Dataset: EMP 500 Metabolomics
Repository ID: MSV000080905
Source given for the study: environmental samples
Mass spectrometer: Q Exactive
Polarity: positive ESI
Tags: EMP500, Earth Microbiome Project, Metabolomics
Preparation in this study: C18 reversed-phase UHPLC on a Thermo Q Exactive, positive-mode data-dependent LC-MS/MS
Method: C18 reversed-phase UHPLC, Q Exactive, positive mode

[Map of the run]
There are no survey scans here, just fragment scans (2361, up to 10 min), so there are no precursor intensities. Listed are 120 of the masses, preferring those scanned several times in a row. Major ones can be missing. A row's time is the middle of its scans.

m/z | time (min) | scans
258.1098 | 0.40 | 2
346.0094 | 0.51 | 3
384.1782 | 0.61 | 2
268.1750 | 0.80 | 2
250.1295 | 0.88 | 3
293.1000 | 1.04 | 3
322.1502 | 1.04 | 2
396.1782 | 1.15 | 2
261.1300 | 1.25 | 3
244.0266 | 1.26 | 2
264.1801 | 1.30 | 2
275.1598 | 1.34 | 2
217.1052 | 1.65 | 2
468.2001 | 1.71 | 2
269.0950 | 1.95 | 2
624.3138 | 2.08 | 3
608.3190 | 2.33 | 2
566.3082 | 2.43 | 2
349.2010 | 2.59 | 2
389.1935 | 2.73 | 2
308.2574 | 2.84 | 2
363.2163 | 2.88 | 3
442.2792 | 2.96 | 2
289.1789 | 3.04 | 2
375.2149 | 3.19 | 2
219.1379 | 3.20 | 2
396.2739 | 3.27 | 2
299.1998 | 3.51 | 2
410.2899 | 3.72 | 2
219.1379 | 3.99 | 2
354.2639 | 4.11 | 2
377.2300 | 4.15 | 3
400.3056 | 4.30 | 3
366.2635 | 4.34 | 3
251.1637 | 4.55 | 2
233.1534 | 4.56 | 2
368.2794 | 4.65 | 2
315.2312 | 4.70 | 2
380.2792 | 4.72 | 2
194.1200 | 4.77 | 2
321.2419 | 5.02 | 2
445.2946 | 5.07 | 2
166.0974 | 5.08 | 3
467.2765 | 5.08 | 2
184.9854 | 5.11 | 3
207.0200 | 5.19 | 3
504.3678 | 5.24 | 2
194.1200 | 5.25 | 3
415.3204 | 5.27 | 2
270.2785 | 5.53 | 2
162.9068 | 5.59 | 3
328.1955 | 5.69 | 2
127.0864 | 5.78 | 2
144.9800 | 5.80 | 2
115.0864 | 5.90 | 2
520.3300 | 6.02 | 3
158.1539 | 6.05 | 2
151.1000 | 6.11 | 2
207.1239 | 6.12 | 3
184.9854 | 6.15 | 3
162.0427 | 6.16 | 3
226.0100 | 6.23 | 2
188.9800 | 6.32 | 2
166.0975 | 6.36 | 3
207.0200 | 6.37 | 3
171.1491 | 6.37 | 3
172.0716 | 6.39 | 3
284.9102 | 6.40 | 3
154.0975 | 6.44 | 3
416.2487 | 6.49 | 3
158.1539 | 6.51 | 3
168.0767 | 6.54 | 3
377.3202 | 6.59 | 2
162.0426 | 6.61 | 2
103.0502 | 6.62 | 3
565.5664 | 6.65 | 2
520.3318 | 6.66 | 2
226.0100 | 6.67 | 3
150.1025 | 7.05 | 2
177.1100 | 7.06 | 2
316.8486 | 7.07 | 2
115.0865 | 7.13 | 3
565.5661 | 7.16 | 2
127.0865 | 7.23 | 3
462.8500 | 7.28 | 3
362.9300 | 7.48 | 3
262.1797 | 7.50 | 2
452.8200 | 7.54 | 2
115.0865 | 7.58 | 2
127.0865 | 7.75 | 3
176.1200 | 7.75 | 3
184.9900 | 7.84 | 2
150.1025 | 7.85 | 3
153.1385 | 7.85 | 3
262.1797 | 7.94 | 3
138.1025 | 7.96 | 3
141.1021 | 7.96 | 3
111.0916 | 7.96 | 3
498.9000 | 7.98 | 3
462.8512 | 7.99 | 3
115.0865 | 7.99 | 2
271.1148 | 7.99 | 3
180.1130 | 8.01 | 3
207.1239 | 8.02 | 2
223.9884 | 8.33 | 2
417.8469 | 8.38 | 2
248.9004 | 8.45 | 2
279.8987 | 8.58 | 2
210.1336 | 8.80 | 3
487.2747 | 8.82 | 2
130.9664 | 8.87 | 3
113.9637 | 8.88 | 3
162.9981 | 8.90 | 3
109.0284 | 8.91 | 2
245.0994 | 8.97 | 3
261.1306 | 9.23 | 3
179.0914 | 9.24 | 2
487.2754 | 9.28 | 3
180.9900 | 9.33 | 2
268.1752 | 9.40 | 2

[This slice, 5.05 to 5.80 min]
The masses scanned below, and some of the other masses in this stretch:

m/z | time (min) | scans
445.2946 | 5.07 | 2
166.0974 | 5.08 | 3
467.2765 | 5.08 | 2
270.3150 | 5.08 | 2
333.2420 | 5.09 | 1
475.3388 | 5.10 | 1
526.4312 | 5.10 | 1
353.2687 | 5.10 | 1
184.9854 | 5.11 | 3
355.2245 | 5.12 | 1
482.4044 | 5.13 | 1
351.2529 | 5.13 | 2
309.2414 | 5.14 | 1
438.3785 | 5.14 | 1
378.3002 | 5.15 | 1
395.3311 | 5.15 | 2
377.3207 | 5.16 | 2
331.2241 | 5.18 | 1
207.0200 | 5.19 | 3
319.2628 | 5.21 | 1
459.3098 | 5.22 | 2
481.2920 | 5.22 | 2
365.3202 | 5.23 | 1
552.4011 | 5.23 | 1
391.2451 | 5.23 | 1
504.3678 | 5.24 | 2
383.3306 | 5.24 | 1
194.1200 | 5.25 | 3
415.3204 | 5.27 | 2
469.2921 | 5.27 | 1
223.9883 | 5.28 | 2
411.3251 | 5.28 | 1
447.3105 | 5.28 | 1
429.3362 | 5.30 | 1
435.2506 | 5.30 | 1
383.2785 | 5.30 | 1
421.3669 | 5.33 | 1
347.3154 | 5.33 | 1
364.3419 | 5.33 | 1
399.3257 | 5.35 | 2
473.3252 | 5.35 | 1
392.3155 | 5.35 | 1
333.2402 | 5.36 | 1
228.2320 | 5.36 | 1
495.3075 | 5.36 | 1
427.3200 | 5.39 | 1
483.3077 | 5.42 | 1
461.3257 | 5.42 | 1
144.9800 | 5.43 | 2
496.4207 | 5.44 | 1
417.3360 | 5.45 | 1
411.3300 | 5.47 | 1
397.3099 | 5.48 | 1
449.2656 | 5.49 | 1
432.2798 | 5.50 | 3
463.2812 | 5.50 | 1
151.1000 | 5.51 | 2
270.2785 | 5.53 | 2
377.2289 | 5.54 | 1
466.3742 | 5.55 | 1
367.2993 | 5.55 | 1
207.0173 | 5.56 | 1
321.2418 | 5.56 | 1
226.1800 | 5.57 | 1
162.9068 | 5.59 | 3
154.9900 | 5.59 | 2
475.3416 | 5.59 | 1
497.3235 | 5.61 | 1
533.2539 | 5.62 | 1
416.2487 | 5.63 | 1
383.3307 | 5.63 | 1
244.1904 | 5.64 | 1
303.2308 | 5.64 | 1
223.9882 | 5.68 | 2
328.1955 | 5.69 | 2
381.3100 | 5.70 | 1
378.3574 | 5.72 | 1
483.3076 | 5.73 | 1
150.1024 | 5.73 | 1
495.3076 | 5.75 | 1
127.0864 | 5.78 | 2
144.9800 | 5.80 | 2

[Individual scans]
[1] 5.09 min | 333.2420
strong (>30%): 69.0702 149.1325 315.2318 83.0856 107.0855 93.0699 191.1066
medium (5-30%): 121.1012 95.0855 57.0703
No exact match. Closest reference: FA 20:3 ([M+H-H2O]+ 289.2526), shifted by +43.9898 (+CO2). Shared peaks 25, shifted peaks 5. That gives C21H33O3+. The scaffold is a hypothesis.
Fragment ions:
  57.0703 C4H9+
  69.0702 C5H9+
  83.0856 C6H11+
  93.0699 C7H9+
  95.0855 C7H11+
  107.0855 C8H11+
  121.1012 C9H13+
  149.1325 C11H17+
  191.1066 C12H15O2+
  315.2318 C21H31O2+ loss of H2O

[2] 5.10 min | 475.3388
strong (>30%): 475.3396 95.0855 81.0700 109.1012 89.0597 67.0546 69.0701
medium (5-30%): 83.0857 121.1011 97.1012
Best ion formula, uncertain: C29H47O5+. This scan alone may not settle the call.
Fragment ions:
  67.0546 C5H7+
  69.0701 C5H9+
  81.0700 C6H9+
  83.0857 C6H11+
  95.0855 C7H11+
  97.1012 C7H13+
  109.1012 C8H13+
  121.1011 C9H13+
  475.3396 C29H47O5+ (precursor)

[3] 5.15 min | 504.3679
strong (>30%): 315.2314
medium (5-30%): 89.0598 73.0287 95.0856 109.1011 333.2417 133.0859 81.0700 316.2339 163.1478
Best ion formula, uncertain: C30H50NO5+.
Fragment ions:
  73.0287 C3H5O2+
  81.0700 C6H9+
  95.0856 C7H11+
  109.1011 C8H13+
  163.1478 C12H19+
  315.2314 C21H31O2+
  333.2417 C21H33O3+

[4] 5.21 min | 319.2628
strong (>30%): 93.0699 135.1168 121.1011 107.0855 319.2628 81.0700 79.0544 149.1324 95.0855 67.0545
Composition C21H35O2+; not identified further.
Fragment ions:
  67.0545 C5H7+
  79.0544 C6H7+
  81.0700 C6H9+
  93.0699 C7H9+
  95.0855 C7H11+
  107.0855 C8H11+
  121.1011 C9H13+
  135.1168 C10H15+
  149.1324 C11H17+
  319.2628 C21H35O2+ (precursor)

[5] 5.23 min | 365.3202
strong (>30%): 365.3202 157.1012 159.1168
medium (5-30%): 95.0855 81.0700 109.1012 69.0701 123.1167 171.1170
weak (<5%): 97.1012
Best ion formula, uncertain: C27H41+.
Fragment ions:
  69.0701 C5H9+
  81.0700 C6H9+
  95.0855 C7H11+
  97.1012 C7H13+
  109.1012 C8H13+
  123.1167 C9H15+
  157.1012 C12H13+
  159.1168 C12H15+
  171.1170 C13H15+
  365.3202 C27H41+ (precursor)

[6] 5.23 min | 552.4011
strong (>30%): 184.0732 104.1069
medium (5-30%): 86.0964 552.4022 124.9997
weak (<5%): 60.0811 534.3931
LPC 20:0, C28H58NO7P, [M+H]+; lysophosphatidylcholine by its class-specific fragments.
Fragment ions:
  60.0811 C3H10N+
  86.0964 C5H12N+
  104.1069 C5H14NO+
  124.9997 C2H6O4P+
  184.0732 C5H15NO4P+
  534.3931 C28H57NO6P+ loss of H2O
  552.4022 C28H59NO7P+ (precursor)

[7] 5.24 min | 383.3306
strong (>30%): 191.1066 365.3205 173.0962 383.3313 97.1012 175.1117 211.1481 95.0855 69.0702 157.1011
Composition C27H43O+; not identified further. Class: Steroids and steroid derivatives.
Fragment ions:
  69.0702 C5H9+
  95.0855 C7H11+
  97.1012 C7H13+
  157.1011 C12H13+
  173.0962 C12H13O+
  175.1117 C12H15O+
  211.1481 C16H19+
  365.3205 C27H41+ loss of H2O
  383.3313 C27H43O+ (precursor)

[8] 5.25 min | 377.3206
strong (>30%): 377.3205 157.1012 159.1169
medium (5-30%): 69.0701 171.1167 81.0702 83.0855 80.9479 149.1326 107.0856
Composition C28H41+; not identified further.
Structure candidates for C28H44O2 [M+H-2H2O]+, most likely first:
  CC1=C(C=CC2=CCCC3(C)C2CCC3C(C)C=CC(C)C(C)C)CC(O)CC1O, p=6%
  CC(C)C(C)C=CC(C)C1CCC2C3=C(CCC21C)C1(C)CCC(O)CC1(O)C=C3 (in silico), p=5%
  none of these, p=89%
Fragment ions:
  69.0701 C5H9+
  81.0702 C6H9+
  83.0855 C6H11+
  107.0856 C8H11+
  149.1326 C11H17+
  157.1012 C12H13+
  159.1169 C12H15+
  171.1167 C13H15+
  377.3205 C28H41+ (precursor)

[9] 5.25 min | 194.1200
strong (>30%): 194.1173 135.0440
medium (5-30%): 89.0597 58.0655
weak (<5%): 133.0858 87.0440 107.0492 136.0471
Ion C11H16NO2+, likely [M+H]+ of C11H15NO2; structure open.
Structure candidates for C11H15NO2 [M+H]+, most likely first:
  Butyl 4-aminobenzoate, CCCCOC(=O)c1ccc(N)cc1, p=20%
  pentyl pyridine-4-carboxylate, CCCCCOC(=O)c1ccncc1, p=4%
  none of these, p=76%
Fragment ions:
  58.0655 C3H8N+
  87.0440 C4H7O2+
  135.0440 C8H7O2+ loss of C3H9N
  194.1173 C11H16NO2+ (precursor)

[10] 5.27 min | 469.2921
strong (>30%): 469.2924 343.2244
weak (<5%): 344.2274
Best ion formula, uncertain: C27H42NaO5+.
Fragment ions:
  343.2244 C20H32NaO3+
  469.2924 C27H42NaO5+ (precursor)

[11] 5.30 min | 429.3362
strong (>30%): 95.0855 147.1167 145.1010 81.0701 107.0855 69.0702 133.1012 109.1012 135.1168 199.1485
Ion C28H45O3+, likely [M+H]+ of C28H44O3; structure open. This scan alone may not settle the call.
Fragment ions:
  69.0702 C5H9+
  81.0701 C6H9+
  95.0855 C7H11+
  107.0855 C8H11+
  109.1012 C8H13+
  133.1012 C10H13+
  135.1168 C10H15+
  145.1010 C11H13+
  147.1167 C11H15+
  199.1485 C15H19+

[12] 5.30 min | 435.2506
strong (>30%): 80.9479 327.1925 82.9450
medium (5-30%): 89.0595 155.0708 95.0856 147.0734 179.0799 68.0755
Low-mass fragments fit 155.0708 C8H11O3+, 95.0856 C7H11+, 89.0595 C4H9O2+. Possible markers: 89.0595 (polyethylene glycol unit). Formula: undetermined. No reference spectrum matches.

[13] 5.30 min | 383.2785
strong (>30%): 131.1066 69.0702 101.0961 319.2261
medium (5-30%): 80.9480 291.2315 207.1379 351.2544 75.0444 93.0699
Ion C22H39O5+, likely [M+H]+ of C22H38O5; structure open.
Fragment ions:
  69.0702 C5H9+
  75.0444 C3H7O2+
  93.0699 C7H9+
  101.0961 C6H13O+
  131.1066 C7H15O2+
  207.1379 C13H19O2+
  291.2315 C19H31O2+ loss of C3H8O3
  319.2261 C20H31O3+
  351.2544 C21H35O4+ loss of CH4O

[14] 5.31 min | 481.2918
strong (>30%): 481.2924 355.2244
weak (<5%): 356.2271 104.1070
Best ion formula, uncertain: C28H42NaO5+. Class: Prenol lipids.
Structure candidates for C28H42O5 [M+Na]+, most likely first:
  Chaxine B, CC(C)C(C)C=CC(C)C1CCC2C(=CC(=O)OC3(C)CCC(O)CC3=O)C(=O)CCC21C, p=11%
  none of these, p=89%
Fragment ions:
  355.2244 C21H32NaO3+
  481.2924 C28H42NaO5+ (precursor)

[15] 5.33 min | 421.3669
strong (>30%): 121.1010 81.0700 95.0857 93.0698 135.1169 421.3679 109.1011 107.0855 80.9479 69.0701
Best ion formula, uncertain: C27H49O3+.
Fragment ions:
  69.0701 C5H9+
  81.0700 C6H9+
  93.0698 C7H9+
  95.0857 C7H11+
  107.0855 C8H11+
  109.1011 C8H13+
  121.1010 C9H13+
  135.1169 C10H15+
  421.3679 C27H49O3+ (precursor)

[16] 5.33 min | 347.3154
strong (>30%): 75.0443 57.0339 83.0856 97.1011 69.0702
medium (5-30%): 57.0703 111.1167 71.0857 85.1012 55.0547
Ion C20H43O4+, likely [M+H]+ of C20H42O4; structure open.
Structure candidates for C20H42O4 [M+H]+, most likely first:
  3-(2-hydroxyheptadecoxy)propane-1,2-diol, CCCCCCCCCCCCCCCC(O)COCC(O)CO, p=5%
  1-O-(2R-methoxy-hexadecyl)-glycerol, CCCCCCCCCCCCCCC(COCC(O)CO)OC, p=5%
  none of these, p=90%
Fragment ions:
  55.0547 C4H7+
  57.0339 C3H5O+
  57.0703 C4H9+
  69.0702 C5H9+
  71.0857 C5H11+
  75.0443 C3H7O2+
  83.0856 C6H11+
  85.1012 C6H13+
  97.1011 C7H13+
  111.1167 C8H15+

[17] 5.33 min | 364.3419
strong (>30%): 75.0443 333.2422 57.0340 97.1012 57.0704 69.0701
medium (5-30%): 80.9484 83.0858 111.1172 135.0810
Comes out with scan 16, and together they fit one molecule, C20H42O4, as [M+H]+ there and [M+NH4]+ here. That would make the ion C20H46NO4+.
Structure candidates for C20H42O4 [M+NH4]+, most likely first:
  1-O-(2R-methoxy-hexadecyl)-glycerol, CCCCCCCCCCCCCCC(COCC(O)CO)OC, p=52%
  3-(1-methoxyhexadecoxy)propane-1,2-diol, CCCCCCCCCCCCCCCC(OC)OCC(O)CO, p=6%
  none of these, p=42%
Fragment ions:
  57.0340 C3H5O+
  57.0704 C4H9+
  69.0701 C5H9+
  75.0443 C3H7O2+
  83.0858 C6H11+
  97.1012 C7H13+
  111.1172 C8H15+

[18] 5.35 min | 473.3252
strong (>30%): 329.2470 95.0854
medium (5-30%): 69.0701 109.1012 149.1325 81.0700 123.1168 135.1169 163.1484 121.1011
Ion C29H45O5+, likely [M+H]+ of C29H44O5; structure open. Class: Prenol lipids.
Fragment ions:
  69.0701 C5H9+
  81.0700 C6H9+
  95.0854 C7H11+
  109.1012 C8H13+
  121.1011 C9H13+
  123.1168 C9H15+
  135.1169 C10H15+
  149.1325 C11H17+
  163.1484 C12H19+
  329.2470 C22H33O2+

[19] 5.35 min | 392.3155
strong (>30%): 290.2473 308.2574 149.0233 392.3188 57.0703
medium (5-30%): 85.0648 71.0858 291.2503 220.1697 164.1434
Low-mass fragments fit 164.1434 C11H18N+, 71.0858 C5H11+, 57.0703 C4H9+. Formula: undetermined. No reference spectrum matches.

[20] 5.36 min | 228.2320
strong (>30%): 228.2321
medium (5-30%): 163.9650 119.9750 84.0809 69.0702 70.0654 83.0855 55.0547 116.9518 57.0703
Ion C14H30NO+, likely [M+H]+ of C14H29NO; structure open.
Fragment ions:
  55.0547 C4H7+
  57.0703 C4H9+
  69.0702 C5H9+
  70.0654 C4H8N+
  83.0855 C6H11+
  84.0809 C5H10N+
  228.2321 C14H30NO+ (precursor)

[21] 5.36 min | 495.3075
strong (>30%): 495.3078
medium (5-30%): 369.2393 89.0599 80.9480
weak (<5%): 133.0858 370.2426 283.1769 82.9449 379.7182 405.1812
Comes out with scan 18, and the two masses fit one molecule, C29H44O5, as [M+H]+ there and [M+Na]+ here. The ion is then C29H44NaO5+.
Fragment ions:
  369.2393 C22H34NaO3+
  495.3078 C29H44NaO5+ (precursor)

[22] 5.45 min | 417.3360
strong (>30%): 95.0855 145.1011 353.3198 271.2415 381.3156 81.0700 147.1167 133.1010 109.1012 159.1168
Ion C27H45O3+, likely [M+H]+ of C27H44O3; structure open.
Fragment ions:
  81.0700 C6H9+
  95.0855 C7H11+
  109.1012 C8H13+
  133.1010 C10H13+
  145.1011 C11H13+
  147.1167 C11H15+
  159.1168 C12H15+
  271.2415 C20H31+
  353.3198 C26H41+ loss of CH2O2 + H2O
  381.3156 C27H41O+ loss of 2 H2O

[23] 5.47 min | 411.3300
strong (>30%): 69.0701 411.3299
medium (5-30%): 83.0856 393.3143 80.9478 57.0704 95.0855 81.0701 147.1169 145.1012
Low-mass fragments fit 147.1169 C11H15+, 145.1012 C11H13+, 95.0855 C7H11+, 83.0856 C6H11+, 81.0701 C6H9+, 69.0701 C5H9+, 57.0704 C4H9+. Formula: undetermined. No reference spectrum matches.

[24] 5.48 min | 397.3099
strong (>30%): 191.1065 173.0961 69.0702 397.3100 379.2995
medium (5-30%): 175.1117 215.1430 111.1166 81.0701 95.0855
Ion C27H41O2+, likely [M+H]+ of C27H40O2; structure open.
Structure candidates for C27H40O2 [M+H]+, most likely first:
  CC(C)=CCCC(C)C1CCC2C3=C(CCC21C)C1(C)CCC(O)CC1=CC3=O (in silico), p=13%
  none of these, p=87%
Fragment ions:
  69.0702 C5H9+
  81.0701 C6H9+
  95.0855 C7H11+
  111.1166 C8H15+
  173.0961 C12H13O+
  175.1117 C12H15O+
  191.1065 C12H15O2+
  215.1430 C15H19O+
  379.2995 C27H39O+ loss of H2O
  397.3100 C27H41O2+ (precursor)

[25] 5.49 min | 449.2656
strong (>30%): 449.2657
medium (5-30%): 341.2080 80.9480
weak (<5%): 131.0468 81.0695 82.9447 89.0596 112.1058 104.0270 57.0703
Low-mass fragments fit 89.0596 C4H9O2+, 81.0695 C6H9+. Formula: undetermined. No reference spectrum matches.

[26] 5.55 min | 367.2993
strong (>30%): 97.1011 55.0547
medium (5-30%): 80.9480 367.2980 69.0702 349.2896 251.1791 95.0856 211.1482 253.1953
Composition C26H39O+; not identified further.
Fragment ions:
  55.0547 C4H7+
  69.0702 C5H9+
  95.0856 C7H11+
  97.1011 C7H13+
  211.1482 C16H19+
  251.1791 C19H23+
  253.1953 C19H25+
  349.2896 C26H37+ loss of H2O
  367.2980 C26H39O+ (precursor)

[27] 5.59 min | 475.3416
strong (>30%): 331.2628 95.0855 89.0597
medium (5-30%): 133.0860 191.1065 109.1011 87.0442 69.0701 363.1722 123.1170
Composition C29H47O5+; not identified further.
Fragment ions:
  69.0701 C5H9+
  87.0442 C4H7O2+
  95.0855 C7H11+
  109.1011 C8H13+
  123.1170 C9H15+
  191.1065 C12H15O2+
  331.2628 C22H35O2+

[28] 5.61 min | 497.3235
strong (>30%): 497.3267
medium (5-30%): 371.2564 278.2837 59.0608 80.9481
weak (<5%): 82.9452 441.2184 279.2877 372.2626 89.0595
Composition C29H46NaO5+; not identified further. This scan alone may not settle the call.

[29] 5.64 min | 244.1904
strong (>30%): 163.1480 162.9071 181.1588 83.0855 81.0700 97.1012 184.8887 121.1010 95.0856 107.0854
Ion C13H26NO3+, likely [M+H]+ of C13H25NO3; structure open.
Fragment ions:
  81.0700 C6H9+
  83.0855 C6H11+
  95.0856 C7H11+
  97.1012 C7H13+
  107.0854 C8H11+
  121.1010 C9H13+
  163.1480 C12H19+
  181.1588 C12H21O+ loss of CH5NO2

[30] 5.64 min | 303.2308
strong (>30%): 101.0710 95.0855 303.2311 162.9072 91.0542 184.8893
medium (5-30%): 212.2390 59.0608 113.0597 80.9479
Composition C20H31O2+; not identified further.

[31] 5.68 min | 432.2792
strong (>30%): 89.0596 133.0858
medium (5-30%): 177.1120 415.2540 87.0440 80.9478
Likely Nonaethylene glycol, OCCOCCOCCOCCOCCOCCOCCOCCOCCO (C18H38O10, [M+NH4]+). Class: Organooxygen compounds.
Structure candidates for C18H38O10 [M+NH4]+, most likely first:
  Nonaethylene glycol, OCCOCCOCCOCCOCCOCCOCCOCCOCCO, p=88%
  none of these, p=12%
Fragment ions:
  87.0440 C4H7O2+
  89.0596 C4H9O2+ (*CCOCCO)
  133.0858 C6H13O3+ (*CCOCCOCCO)
  177.1120 C8H17O4+ (*CCOCCOCCOCCO)
  415.2540 C18H39O10+ loss of NH3

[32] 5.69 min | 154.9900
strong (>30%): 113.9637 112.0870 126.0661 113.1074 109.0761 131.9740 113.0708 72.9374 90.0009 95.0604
Probably not a sample metabolite as such: iron adduct ion, FeC4H7N2O+.

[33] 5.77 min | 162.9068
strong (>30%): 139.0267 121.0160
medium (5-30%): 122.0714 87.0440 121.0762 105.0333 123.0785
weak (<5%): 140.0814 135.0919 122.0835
Formula: undetermined. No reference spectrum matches.

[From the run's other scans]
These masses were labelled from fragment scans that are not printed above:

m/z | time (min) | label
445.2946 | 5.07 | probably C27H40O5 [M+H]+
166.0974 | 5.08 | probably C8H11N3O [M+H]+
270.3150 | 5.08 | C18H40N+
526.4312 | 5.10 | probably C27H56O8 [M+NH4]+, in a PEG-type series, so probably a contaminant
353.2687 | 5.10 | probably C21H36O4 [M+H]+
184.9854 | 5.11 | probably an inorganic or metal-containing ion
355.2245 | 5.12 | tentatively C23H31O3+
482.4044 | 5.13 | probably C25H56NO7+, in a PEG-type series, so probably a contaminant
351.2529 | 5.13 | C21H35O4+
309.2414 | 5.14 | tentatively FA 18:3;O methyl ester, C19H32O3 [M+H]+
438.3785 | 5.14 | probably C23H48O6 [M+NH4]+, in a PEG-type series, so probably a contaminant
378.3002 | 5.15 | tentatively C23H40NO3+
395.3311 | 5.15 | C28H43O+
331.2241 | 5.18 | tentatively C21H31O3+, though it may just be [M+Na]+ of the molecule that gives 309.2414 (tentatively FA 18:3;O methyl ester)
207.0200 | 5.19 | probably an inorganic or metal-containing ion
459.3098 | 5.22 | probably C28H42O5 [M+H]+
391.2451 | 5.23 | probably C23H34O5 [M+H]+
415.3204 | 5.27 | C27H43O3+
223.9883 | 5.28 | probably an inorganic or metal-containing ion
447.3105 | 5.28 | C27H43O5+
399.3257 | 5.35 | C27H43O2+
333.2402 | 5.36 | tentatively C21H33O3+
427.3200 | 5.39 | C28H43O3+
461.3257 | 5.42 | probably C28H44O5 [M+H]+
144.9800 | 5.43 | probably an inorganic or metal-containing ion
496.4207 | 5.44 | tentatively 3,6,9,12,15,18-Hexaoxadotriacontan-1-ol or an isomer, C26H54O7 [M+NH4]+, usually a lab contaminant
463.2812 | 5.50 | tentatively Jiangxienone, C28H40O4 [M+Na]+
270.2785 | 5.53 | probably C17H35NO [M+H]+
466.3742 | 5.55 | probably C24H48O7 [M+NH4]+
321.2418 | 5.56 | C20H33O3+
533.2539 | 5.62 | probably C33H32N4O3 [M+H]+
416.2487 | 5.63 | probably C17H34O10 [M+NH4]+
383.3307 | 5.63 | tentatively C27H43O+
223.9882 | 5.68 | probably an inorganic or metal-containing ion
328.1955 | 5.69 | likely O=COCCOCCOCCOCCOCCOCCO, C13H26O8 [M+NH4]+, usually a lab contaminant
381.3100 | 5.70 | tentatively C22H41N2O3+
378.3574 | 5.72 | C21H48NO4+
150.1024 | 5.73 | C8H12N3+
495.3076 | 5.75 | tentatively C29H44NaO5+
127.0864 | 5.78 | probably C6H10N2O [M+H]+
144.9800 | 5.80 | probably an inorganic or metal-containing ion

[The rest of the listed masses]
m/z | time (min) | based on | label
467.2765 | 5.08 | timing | probably [M+Na]+ of the molecule that gives 445.2946 (C27H40O5)
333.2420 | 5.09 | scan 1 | C21H33O3+
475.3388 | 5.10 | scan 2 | tentatively C29H47O5+
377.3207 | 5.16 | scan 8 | C28H41+
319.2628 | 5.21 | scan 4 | C21H35O2+
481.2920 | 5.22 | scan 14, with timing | probably [M+Na]+ of the molecule that gives 459.3098 (C28H42O5)
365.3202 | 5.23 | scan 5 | tentatively C27H41+
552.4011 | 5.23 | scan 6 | LPC 20:0, C28H58NO7P [M+H]+
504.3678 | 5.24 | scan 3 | tentatively C30H50NO5+
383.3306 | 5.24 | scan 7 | C27H43O+
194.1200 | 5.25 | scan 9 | probably C11H15NO2 [M+H]+
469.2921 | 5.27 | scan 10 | tentatively C27H42NaO5+
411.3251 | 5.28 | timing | probably [M+H-H2O]+ of the molecule that gives 429.3362 (C28H44O3)
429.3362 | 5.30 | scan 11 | probably C28H44O3 [M+H]+
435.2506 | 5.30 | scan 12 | unknown
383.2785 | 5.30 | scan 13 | probably C22H38O5 [M+H]+
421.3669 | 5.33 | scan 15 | tentatively C27H49O3+
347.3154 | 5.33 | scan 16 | probably C20H42O4 [M+H]+
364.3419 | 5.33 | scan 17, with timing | probably [M+NH4]+ of the molecule that gives 347.3154 (C20H42O4)
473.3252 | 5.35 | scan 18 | probably C29H44O5 [M+H]+
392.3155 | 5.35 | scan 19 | unknown
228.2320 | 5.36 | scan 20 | probably C14H29NO [M+H]+
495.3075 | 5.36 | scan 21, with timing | probably [M+Na]+ of the molecule that gives 473.3252 (C29H44O5)
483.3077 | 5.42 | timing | probably [M+Na]+ of the molecule that gives 461.3257 (C28H44O5)
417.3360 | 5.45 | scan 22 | probably C27H44O3 [M+H]+
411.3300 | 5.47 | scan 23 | unknown
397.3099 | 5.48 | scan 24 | probably C27H40O2 [M+H]+
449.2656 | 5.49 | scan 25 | unknown
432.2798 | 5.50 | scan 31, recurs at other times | likely Nonaethylene glycol, C18H38O10 [M+NH4]+, usually a lab contaminant (perhaps background, or a peak's tail)
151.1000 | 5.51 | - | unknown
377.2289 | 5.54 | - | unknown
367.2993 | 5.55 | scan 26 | C26H39O+
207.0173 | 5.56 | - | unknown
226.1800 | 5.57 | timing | probably [M+H-H2O]+ of the molecule that gives 244.1904 (C13H25NO3)
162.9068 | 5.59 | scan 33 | unknown
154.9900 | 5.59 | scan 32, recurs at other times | probably an iron adduct ion (perhaps background, or a peak's tail)
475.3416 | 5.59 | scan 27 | C29H47O5+
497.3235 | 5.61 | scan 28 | probably C29H46NaO5+
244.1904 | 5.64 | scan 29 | probably C13H25NO3 [M+H]+
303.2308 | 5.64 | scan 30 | probably C20H31O2+
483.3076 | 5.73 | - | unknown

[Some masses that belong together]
- At 5.07 min, 2 masses probably come from one molecule, C27H40O5: 445.2946 [M+H]+ and 467.2765 [M+Na]+.
- At 5.22 min, 2 masses probably come from one molecule, C28H42O5: 459.3098 [M+H]+ and 481.2920 [M+Na]+.
- At 5.30 min, 2 masses probably come from one molecule, C28H44O3: 429.3362 [M+H]+ and 411.3251 [M+H-H2O]+.
- At 5.33 min, 2 masses probably come from one molecule, C20H42O4: 347.3154 [M+H]+ and 364.3419 [M+NH4]+.
- At 5.35 min, 2 masses probably come from one molecule, C29H44O5: 473.3252 [M+H]+ and 495.3075 [M+Na]+.
- At 5.42 min, 2 masses probably come from one molecule, C28H44O5: 461.3257 [M+H]+ and 483.3077 [M+Na]+.
- At 5.64 min, 2 masses probably come from one molecule, C13H25NO3: 244.1904 [M+H]+ and 226.1800 [M+H-H2O]+.